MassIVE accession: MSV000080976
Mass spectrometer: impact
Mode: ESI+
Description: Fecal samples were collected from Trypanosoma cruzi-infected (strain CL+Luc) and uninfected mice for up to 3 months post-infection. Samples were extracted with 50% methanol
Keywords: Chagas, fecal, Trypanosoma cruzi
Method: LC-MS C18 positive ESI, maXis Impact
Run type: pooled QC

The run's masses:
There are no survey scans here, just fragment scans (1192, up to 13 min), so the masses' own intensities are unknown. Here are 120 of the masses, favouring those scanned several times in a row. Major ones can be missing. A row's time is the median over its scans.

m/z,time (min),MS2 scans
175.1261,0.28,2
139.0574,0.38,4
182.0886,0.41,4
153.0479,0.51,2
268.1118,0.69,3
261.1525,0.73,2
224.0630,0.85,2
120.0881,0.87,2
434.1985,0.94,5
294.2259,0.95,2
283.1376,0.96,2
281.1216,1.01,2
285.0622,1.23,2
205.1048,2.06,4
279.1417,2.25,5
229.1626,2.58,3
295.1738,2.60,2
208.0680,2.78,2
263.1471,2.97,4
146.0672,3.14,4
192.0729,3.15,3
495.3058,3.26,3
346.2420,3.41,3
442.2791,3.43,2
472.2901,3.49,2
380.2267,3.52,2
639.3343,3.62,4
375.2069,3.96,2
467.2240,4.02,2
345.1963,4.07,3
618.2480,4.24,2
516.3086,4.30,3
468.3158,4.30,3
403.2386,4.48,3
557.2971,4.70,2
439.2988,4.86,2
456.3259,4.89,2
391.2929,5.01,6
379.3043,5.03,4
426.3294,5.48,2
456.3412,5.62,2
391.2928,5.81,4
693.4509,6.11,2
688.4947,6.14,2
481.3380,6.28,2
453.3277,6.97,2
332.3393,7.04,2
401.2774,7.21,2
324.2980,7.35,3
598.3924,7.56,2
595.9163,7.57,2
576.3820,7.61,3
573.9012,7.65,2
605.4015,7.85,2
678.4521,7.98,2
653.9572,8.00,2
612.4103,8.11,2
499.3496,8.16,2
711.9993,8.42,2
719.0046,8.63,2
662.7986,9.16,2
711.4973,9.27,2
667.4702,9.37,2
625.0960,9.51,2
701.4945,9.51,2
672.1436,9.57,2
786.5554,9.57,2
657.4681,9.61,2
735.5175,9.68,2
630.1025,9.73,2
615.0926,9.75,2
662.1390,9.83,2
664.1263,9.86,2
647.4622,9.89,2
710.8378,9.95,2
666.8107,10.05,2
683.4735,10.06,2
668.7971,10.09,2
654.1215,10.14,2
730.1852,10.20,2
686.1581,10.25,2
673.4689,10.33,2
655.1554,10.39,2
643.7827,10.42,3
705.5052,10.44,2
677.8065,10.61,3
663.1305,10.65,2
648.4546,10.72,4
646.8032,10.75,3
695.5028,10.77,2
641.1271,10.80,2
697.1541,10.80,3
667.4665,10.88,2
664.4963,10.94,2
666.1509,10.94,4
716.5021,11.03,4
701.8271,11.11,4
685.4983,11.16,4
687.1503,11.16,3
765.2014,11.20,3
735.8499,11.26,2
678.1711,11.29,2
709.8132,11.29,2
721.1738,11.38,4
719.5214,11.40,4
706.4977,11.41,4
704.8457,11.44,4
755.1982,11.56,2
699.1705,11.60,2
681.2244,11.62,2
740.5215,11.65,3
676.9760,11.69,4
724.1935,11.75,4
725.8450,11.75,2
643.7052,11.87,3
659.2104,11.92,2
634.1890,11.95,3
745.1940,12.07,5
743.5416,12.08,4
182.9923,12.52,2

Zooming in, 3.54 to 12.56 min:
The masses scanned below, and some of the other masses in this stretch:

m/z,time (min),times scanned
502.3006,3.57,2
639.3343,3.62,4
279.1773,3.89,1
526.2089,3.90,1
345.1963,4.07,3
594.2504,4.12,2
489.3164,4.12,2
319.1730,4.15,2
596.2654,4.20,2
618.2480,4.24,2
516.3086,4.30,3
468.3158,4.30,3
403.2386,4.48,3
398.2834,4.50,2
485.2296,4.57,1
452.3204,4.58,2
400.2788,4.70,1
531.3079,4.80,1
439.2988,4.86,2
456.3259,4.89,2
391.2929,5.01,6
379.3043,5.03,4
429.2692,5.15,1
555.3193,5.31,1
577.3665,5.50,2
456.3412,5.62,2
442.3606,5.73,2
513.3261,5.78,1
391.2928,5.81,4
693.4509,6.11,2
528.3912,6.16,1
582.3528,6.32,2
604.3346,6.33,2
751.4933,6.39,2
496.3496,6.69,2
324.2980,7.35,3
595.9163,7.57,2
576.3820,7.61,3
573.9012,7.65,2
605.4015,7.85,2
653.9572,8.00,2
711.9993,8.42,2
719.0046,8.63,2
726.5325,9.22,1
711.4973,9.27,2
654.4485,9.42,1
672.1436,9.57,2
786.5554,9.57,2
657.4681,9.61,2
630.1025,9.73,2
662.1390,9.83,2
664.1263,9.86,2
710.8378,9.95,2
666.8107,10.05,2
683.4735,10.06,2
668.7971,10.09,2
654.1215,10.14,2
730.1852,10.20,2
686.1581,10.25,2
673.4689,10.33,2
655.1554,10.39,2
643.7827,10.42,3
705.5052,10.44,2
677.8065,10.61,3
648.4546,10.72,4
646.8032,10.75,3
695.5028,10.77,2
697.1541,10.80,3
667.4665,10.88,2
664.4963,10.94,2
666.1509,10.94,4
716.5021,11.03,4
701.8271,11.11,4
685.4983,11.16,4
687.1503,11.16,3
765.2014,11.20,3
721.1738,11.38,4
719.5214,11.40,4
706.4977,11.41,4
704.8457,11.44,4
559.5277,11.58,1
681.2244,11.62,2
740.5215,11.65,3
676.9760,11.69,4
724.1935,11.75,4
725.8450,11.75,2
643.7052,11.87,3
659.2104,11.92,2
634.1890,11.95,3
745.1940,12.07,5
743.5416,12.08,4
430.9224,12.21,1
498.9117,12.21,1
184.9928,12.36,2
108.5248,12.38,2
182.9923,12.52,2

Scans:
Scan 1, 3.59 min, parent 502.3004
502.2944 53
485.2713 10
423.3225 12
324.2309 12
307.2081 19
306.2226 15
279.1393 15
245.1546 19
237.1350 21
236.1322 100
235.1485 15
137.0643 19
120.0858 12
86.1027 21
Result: Mass differences fit NH3 to 485.2713. Tentative formulas, best first: C24H44N3O6S+ 0.09.

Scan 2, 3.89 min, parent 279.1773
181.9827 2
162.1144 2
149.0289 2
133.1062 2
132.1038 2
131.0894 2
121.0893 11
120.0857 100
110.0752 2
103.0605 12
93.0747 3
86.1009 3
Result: Tentative composition C20H23O+. Possibly formed in the source. Much of the strong signal is not assigned to this ion.

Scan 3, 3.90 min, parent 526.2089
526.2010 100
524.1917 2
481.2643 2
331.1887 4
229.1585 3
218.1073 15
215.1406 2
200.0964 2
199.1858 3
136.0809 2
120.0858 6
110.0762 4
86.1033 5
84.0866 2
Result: No annotation.

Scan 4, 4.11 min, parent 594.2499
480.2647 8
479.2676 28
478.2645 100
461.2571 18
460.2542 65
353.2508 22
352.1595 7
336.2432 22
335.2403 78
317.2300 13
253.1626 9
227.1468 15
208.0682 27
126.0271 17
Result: Ion C26H44NO10S2+, likely [M+H]+ of C26H43NO10S2; structure open.
Annotated peaks: 227.1468 C13H23OS+

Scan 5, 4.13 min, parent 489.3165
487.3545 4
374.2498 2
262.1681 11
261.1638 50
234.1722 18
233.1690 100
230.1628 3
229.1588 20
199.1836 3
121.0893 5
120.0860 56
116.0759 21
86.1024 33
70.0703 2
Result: Tentative composition C31H41N2O3+. This spectrum alone may not be enough to confirm it. Much of the strong signal is not assigned to this ion.

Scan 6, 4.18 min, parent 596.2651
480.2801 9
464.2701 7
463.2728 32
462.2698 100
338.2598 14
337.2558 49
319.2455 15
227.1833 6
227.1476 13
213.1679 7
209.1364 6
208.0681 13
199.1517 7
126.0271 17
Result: [M+H]+ of C26H45NO10S2; a weak lead is 3-Sulfocholyltaurine, CC(CCC(=O)NCCS(=O)(=O)O)C1CCC2C3C(O)CC4CC(OS(=O)(=O)O)CCC4(C)C3CC(O)C12C or something close to it. Class: Steroids and steroid derivatives.
Annotated peaks: 199.1517 C12H23S+ | 209.1364 C13H21S+ | 213.1679 C13H25S+ | 227.1476 C13H23OS+ | 227.1833 C14H27S+
Chance of each structure for C26H45NO10S2 [M+H]+: 3-Sulfocholyltaurine, CC(CCC(=O)NCCS(=O)(=O)O)C1CCC2C3C(O)CC4CC(OS(=O)(=O)O)CCC4(C)C3CC(O)C12C, p=0.40 | CC(CCC(=O)NCCS(=O)(=O)O)C1CCC2C3C(OS(=O)(=O)O)CC4CC(O)CCC4(C)C3CC(O)C12C, p=0.13 | CC(CCC(=O)NCCS(=O)(=O)O)C1CCC2C3C(OS(=O)(=O)O)C(O)C4CC(O)CCC4(C)C3CCC12C, p=0.06 | none of these, p=0.41

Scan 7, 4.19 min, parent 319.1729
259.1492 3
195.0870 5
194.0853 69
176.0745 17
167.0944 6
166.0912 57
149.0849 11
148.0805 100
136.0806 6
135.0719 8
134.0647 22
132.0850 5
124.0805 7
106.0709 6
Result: Tentative formulas, best first: C14H27N2O4S+ 0.19.

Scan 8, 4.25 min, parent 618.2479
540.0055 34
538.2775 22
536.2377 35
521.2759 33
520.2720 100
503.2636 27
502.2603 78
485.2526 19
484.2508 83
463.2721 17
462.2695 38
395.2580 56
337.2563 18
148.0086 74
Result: Appears at about the same time as scan 6, and the two masses fit one molecule, C26H45NO10S2, as [M+H]+ there and [M+Na]+ here. Going by this scan only: Tentative composition C26H46NNaO10PS+.
Annotated peaks: 520.2720 C26H43NNaO6S+
Chance of each structure for C26H46NO10PS [M+Na]+: CC(CCC(=O)NCCS(=O)(=O)O)C1CCC2C3C(O)CC4CC(OP(=O)(O)O)CCC4(C)C3CC(O)C12C, p=0.15 | none of these, p=0.85

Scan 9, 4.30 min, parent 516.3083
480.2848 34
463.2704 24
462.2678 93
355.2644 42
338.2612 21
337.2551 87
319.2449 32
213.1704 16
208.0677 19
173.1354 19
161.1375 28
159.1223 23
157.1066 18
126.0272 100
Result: Mass differences fit 2 H2O to 480.2848.

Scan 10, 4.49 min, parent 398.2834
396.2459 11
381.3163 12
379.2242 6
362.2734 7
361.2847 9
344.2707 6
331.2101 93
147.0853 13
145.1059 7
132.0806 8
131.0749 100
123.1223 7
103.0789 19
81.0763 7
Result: Tentative formulas, best first: C21H40N3O2S+ 0.16.

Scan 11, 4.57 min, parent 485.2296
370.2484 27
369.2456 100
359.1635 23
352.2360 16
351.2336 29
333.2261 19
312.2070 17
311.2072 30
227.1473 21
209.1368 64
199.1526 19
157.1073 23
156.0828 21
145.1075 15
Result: Tentative composition C24H38O8P+. Much of the strong signal is not assigned to this ion.

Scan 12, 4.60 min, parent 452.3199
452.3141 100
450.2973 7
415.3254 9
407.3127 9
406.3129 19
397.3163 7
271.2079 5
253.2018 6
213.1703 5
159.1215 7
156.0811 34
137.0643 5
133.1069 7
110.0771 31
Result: Mass differences fit CH2O2 to 406.3129.

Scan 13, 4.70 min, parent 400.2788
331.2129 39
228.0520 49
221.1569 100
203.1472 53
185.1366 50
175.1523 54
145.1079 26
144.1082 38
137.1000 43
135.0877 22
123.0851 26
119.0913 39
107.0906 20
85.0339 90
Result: By mass alone: 145.1079 C5H13N4O+.

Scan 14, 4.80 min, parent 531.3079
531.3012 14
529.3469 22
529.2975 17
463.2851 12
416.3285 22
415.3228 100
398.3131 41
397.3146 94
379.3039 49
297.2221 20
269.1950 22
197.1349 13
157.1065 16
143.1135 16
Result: Tentative composition C27H48O8P+. A better scan would help confirm this. Much of the strong signal is not assigned to this ion.

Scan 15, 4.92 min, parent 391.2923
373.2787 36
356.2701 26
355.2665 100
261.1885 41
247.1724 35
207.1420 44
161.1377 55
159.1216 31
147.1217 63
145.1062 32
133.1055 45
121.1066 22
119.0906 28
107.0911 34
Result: Tentative formulas, best first: C21H43O4S+ 0.08.

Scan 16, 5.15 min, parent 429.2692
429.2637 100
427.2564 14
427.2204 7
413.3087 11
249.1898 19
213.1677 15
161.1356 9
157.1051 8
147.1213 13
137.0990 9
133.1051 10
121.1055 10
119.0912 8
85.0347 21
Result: Tentative composition C26H37O5+. A better scan would help confirm this.

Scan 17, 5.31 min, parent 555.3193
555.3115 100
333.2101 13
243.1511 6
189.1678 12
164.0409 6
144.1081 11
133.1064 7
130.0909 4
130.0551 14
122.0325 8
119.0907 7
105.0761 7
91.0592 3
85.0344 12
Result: Unknown.

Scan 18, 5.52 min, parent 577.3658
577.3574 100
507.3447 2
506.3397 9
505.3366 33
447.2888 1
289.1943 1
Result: Tentative formulas, best first: C33H54O6P+ 0.10.

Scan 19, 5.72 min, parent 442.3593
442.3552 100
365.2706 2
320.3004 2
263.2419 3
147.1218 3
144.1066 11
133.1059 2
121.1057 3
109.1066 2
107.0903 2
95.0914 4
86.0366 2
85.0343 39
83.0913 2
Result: Tentative composition C25H48NO5+. A better scan would help confirm this.

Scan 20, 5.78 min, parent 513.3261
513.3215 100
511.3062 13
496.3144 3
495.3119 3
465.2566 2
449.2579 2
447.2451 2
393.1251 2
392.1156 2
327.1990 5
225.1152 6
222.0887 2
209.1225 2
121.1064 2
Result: Tentative composition C29H46NaO6+. A better scan would help confirm this.

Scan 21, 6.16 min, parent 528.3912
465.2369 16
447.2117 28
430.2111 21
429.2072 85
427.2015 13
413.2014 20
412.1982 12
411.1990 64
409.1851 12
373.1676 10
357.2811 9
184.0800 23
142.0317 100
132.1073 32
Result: Unassigned.

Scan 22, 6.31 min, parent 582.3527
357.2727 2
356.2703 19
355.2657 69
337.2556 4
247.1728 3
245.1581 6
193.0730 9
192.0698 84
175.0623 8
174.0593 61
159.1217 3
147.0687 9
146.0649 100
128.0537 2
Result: Tentative composition C30H50N3O6S+. The selected precursor is its M+2 isotope peak.

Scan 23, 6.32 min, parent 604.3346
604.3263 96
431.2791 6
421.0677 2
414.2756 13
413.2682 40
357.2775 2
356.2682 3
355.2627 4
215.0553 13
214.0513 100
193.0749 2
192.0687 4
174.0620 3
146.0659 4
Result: Tentative composition C34H47NNaO7+.
Annotated peaks: 214.0513 C12H8NO3+ | 604.3263 C34H47NNaO7+ (precursor)
Chance of each structure for C34H47NO7 [M+Na]+: CC(CCC(=O)O)C1CCC2C3C(O)CC4CC(OC(=O)CC5C(=O)Nc6ccccc65)CCC4(C)C3CC(O)C12C (in silico), p=0.23 | none of these, p=0.77

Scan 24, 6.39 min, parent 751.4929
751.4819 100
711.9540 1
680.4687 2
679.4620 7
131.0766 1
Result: Tentative composition C36H72NaO14+. Another ion of the same compound would help confirm this.

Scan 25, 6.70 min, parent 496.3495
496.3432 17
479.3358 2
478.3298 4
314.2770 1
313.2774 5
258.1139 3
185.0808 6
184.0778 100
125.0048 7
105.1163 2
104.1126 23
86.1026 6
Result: Tentative formulas, best first: C24H50NO9+ 0.27; C28H50NO4S+ 0.15.

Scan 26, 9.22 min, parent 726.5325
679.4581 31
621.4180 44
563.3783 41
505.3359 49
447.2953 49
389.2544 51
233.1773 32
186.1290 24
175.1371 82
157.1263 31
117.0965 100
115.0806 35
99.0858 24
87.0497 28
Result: No confident match or formula.

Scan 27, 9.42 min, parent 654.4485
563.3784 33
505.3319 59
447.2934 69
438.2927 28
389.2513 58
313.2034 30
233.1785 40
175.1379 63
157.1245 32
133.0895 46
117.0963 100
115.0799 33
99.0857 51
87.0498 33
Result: By mass alone: 157.1245 C9H17O2+.

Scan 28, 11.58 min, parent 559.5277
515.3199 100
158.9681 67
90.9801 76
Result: Likely inorganic or metal-containing ion. A better scan would help confirm this.

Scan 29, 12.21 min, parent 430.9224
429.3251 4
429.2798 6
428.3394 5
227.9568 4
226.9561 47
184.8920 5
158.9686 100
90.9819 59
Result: Likely inorganic or metal-containing ion. A better scan would help confirm this.

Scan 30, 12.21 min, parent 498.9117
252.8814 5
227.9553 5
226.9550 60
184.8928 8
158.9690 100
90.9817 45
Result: Likely inorganic or metal-containing ion.

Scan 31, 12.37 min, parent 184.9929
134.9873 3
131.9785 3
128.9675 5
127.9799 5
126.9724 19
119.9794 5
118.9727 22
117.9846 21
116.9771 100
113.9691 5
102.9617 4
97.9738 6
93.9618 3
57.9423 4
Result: Likely inorganic or metal-containing ion.

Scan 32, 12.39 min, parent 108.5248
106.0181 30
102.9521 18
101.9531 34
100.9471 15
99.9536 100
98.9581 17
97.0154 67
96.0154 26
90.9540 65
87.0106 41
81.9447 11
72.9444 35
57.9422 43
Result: Likely inorganic or metal-containing ion.

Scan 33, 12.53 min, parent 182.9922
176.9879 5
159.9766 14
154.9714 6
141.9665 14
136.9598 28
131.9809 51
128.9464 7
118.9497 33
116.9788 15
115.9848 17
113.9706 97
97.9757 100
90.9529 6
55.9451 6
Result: Likely inorganic or metal-containing ion.

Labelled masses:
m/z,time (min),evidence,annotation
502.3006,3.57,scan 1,not assigned
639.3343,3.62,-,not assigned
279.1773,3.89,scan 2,tentatively C20H23O+ (the spectrum may be mixed)
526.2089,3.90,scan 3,not assigned
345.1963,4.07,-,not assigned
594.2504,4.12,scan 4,probably C26H43NO10S2 [M+H]+
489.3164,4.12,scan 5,tentatively C31H41N2O3+ (the spectrum may be mixed)
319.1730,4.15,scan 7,not assigned
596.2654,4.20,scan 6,"tentatively 3-Sulfocholyltaurine or an isomer, C26H45NO10S2 [M+H]+"
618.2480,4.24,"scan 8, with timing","tentatively C26H46NNaO10PS+, though it may just be [M+Na]+ of the molecule that gives 596.2654 (tentatively 3-Sulfocholyltaurine or an isomer)"
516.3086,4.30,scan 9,not assigned
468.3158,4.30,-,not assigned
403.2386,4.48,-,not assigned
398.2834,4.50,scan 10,not assigned
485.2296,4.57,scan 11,tentatively C24H38O8P+ (the spectrum may be mixed)
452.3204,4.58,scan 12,not assigned
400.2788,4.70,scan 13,not assigned
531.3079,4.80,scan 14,tentatively C27H48O8P+ (the spectrum may be mixed)
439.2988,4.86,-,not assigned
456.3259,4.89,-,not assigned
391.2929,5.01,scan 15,not assigned
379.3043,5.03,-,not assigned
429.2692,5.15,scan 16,tentatively C26H37O5+
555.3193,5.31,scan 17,not assigned
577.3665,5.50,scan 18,not assigned
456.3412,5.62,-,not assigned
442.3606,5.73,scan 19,tentatively C25H48NO5+
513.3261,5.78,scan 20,tentatively C29H46NaO6+
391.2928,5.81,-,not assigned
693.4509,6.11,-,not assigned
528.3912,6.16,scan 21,not assigned
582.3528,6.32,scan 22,perhaps an isotope peak of C30H50N3O6S+
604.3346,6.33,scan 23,tentatively C34H47NNaO7+
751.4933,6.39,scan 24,tentatively C36H72NaO14+
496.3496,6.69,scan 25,not assigned
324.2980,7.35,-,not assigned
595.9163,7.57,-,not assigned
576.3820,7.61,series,"likely an ethoxylated polymer, one of a series 44.026 Da apart in neutral mass"
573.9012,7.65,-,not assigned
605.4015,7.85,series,"likely an ethoxylated polymer, one of a series 44.026 Da apart in neutral mass"
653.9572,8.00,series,"likely an ethoxylated polymer, one of a series 44.026 Da apart in neutral mass"
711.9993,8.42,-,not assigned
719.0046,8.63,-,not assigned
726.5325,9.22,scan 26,not assigned
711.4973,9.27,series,"likely an ethoxylated polymer, one of a series 44.026 Da apart in neutral mass"
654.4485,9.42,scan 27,not assigned
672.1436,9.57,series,"likely an ethoxylated polymer, one of a series 44.026 Da apart in neutral mass"
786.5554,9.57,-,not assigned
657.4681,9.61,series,"likely an ethoxylated polymer, one of a series 44.026 Da apart in neutral mass"
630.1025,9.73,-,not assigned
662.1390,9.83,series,"likely an ethoxylated polymer, one of a series 44.026 Da apart in neutral mass"
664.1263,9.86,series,"likely an ethoxylated polymer, one of a series 44.026 Da apart in neutral mass"
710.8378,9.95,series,"likely an ethoxylated polymer, one of a series 44.026 Da apart in neutral mass"
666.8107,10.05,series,"likely an ethoxylated polymer, one of a series 44.026 Da apart in neutral mass"
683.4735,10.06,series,"likely an ethoxylated polymer, one of a series 44.026 Da apart in neutral mass"
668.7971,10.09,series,"likely an ethoxylated polymer, one of a series 44.026 Da apart in neutral mass"
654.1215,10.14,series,"likely an ethoxylated polymer, one of a series 44.026 Da apart in neutral mass"
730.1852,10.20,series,"likely an ethoxylated polymer, one of a series 44.026 Da apart in neutral mass"
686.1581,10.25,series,"likely an ethoxylated polymer, one of a series 44.026 Da apart in neutral mass"
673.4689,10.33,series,"likely an ethoxylated polymer, one of a series 44.026 Da apart in neutral mass"
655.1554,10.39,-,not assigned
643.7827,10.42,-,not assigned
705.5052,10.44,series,"likely an ethoxylated polymer, one of a series 44.026 Da apart in neutral mass"
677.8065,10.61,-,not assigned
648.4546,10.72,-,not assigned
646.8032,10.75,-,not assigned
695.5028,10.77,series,"likely an ethoxylated polymer, one of a series 44.026 Da apart in neutral mass"
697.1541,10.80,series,"likely an ethoxylated polymer, one of a series 44.026 Da apart in neutral mass"
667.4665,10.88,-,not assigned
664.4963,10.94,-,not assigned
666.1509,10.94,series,"likely an ethoxylated polymer, one of a series 44.026 Da apart in neutral mass"
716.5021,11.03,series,"likely an ethoxylated polymer, one of a series 44.026 Da apart in neutral mass"
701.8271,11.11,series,"likely an ethoxylated polymer, one of a series 44.026 Da apart in neutral mass"
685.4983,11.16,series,"likely an ethoxylated polymer, one of a series 44.026 Da apart in neutral mass"
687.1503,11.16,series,"likely an ethoxylated polymer, one of a series 44.026 Da apart in neutral mass"
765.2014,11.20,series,"likely an ethoxylated polymer, one of a series 44.026 Da apart in neutral mass"
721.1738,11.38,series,"likely an ethoxylated polymer, one of a series 44.026 Da apart in neutral mass"
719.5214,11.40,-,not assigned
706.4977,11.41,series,"likely an ethoxylated polymer, one of a series 44.026 Da apart in neutral mass"
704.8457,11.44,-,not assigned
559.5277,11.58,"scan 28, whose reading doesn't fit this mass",not assigned
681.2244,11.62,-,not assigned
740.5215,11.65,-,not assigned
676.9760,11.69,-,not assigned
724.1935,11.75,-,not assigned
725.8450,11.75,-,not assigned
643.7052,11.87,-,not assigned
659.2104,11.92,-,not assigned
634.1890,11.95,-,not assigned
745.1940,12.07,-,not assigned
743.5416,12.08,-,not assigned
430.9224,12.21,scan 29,probably an inorganic or metal-containing ion
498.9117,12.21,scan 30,probably an inorganic or metal-containing ion
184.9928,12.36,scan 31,probably an inorganic or metal-containing ion
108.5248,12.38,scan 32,probably an inorganic or metal-containing ion
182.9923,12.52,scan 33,probably an inorganic or metal-containing ion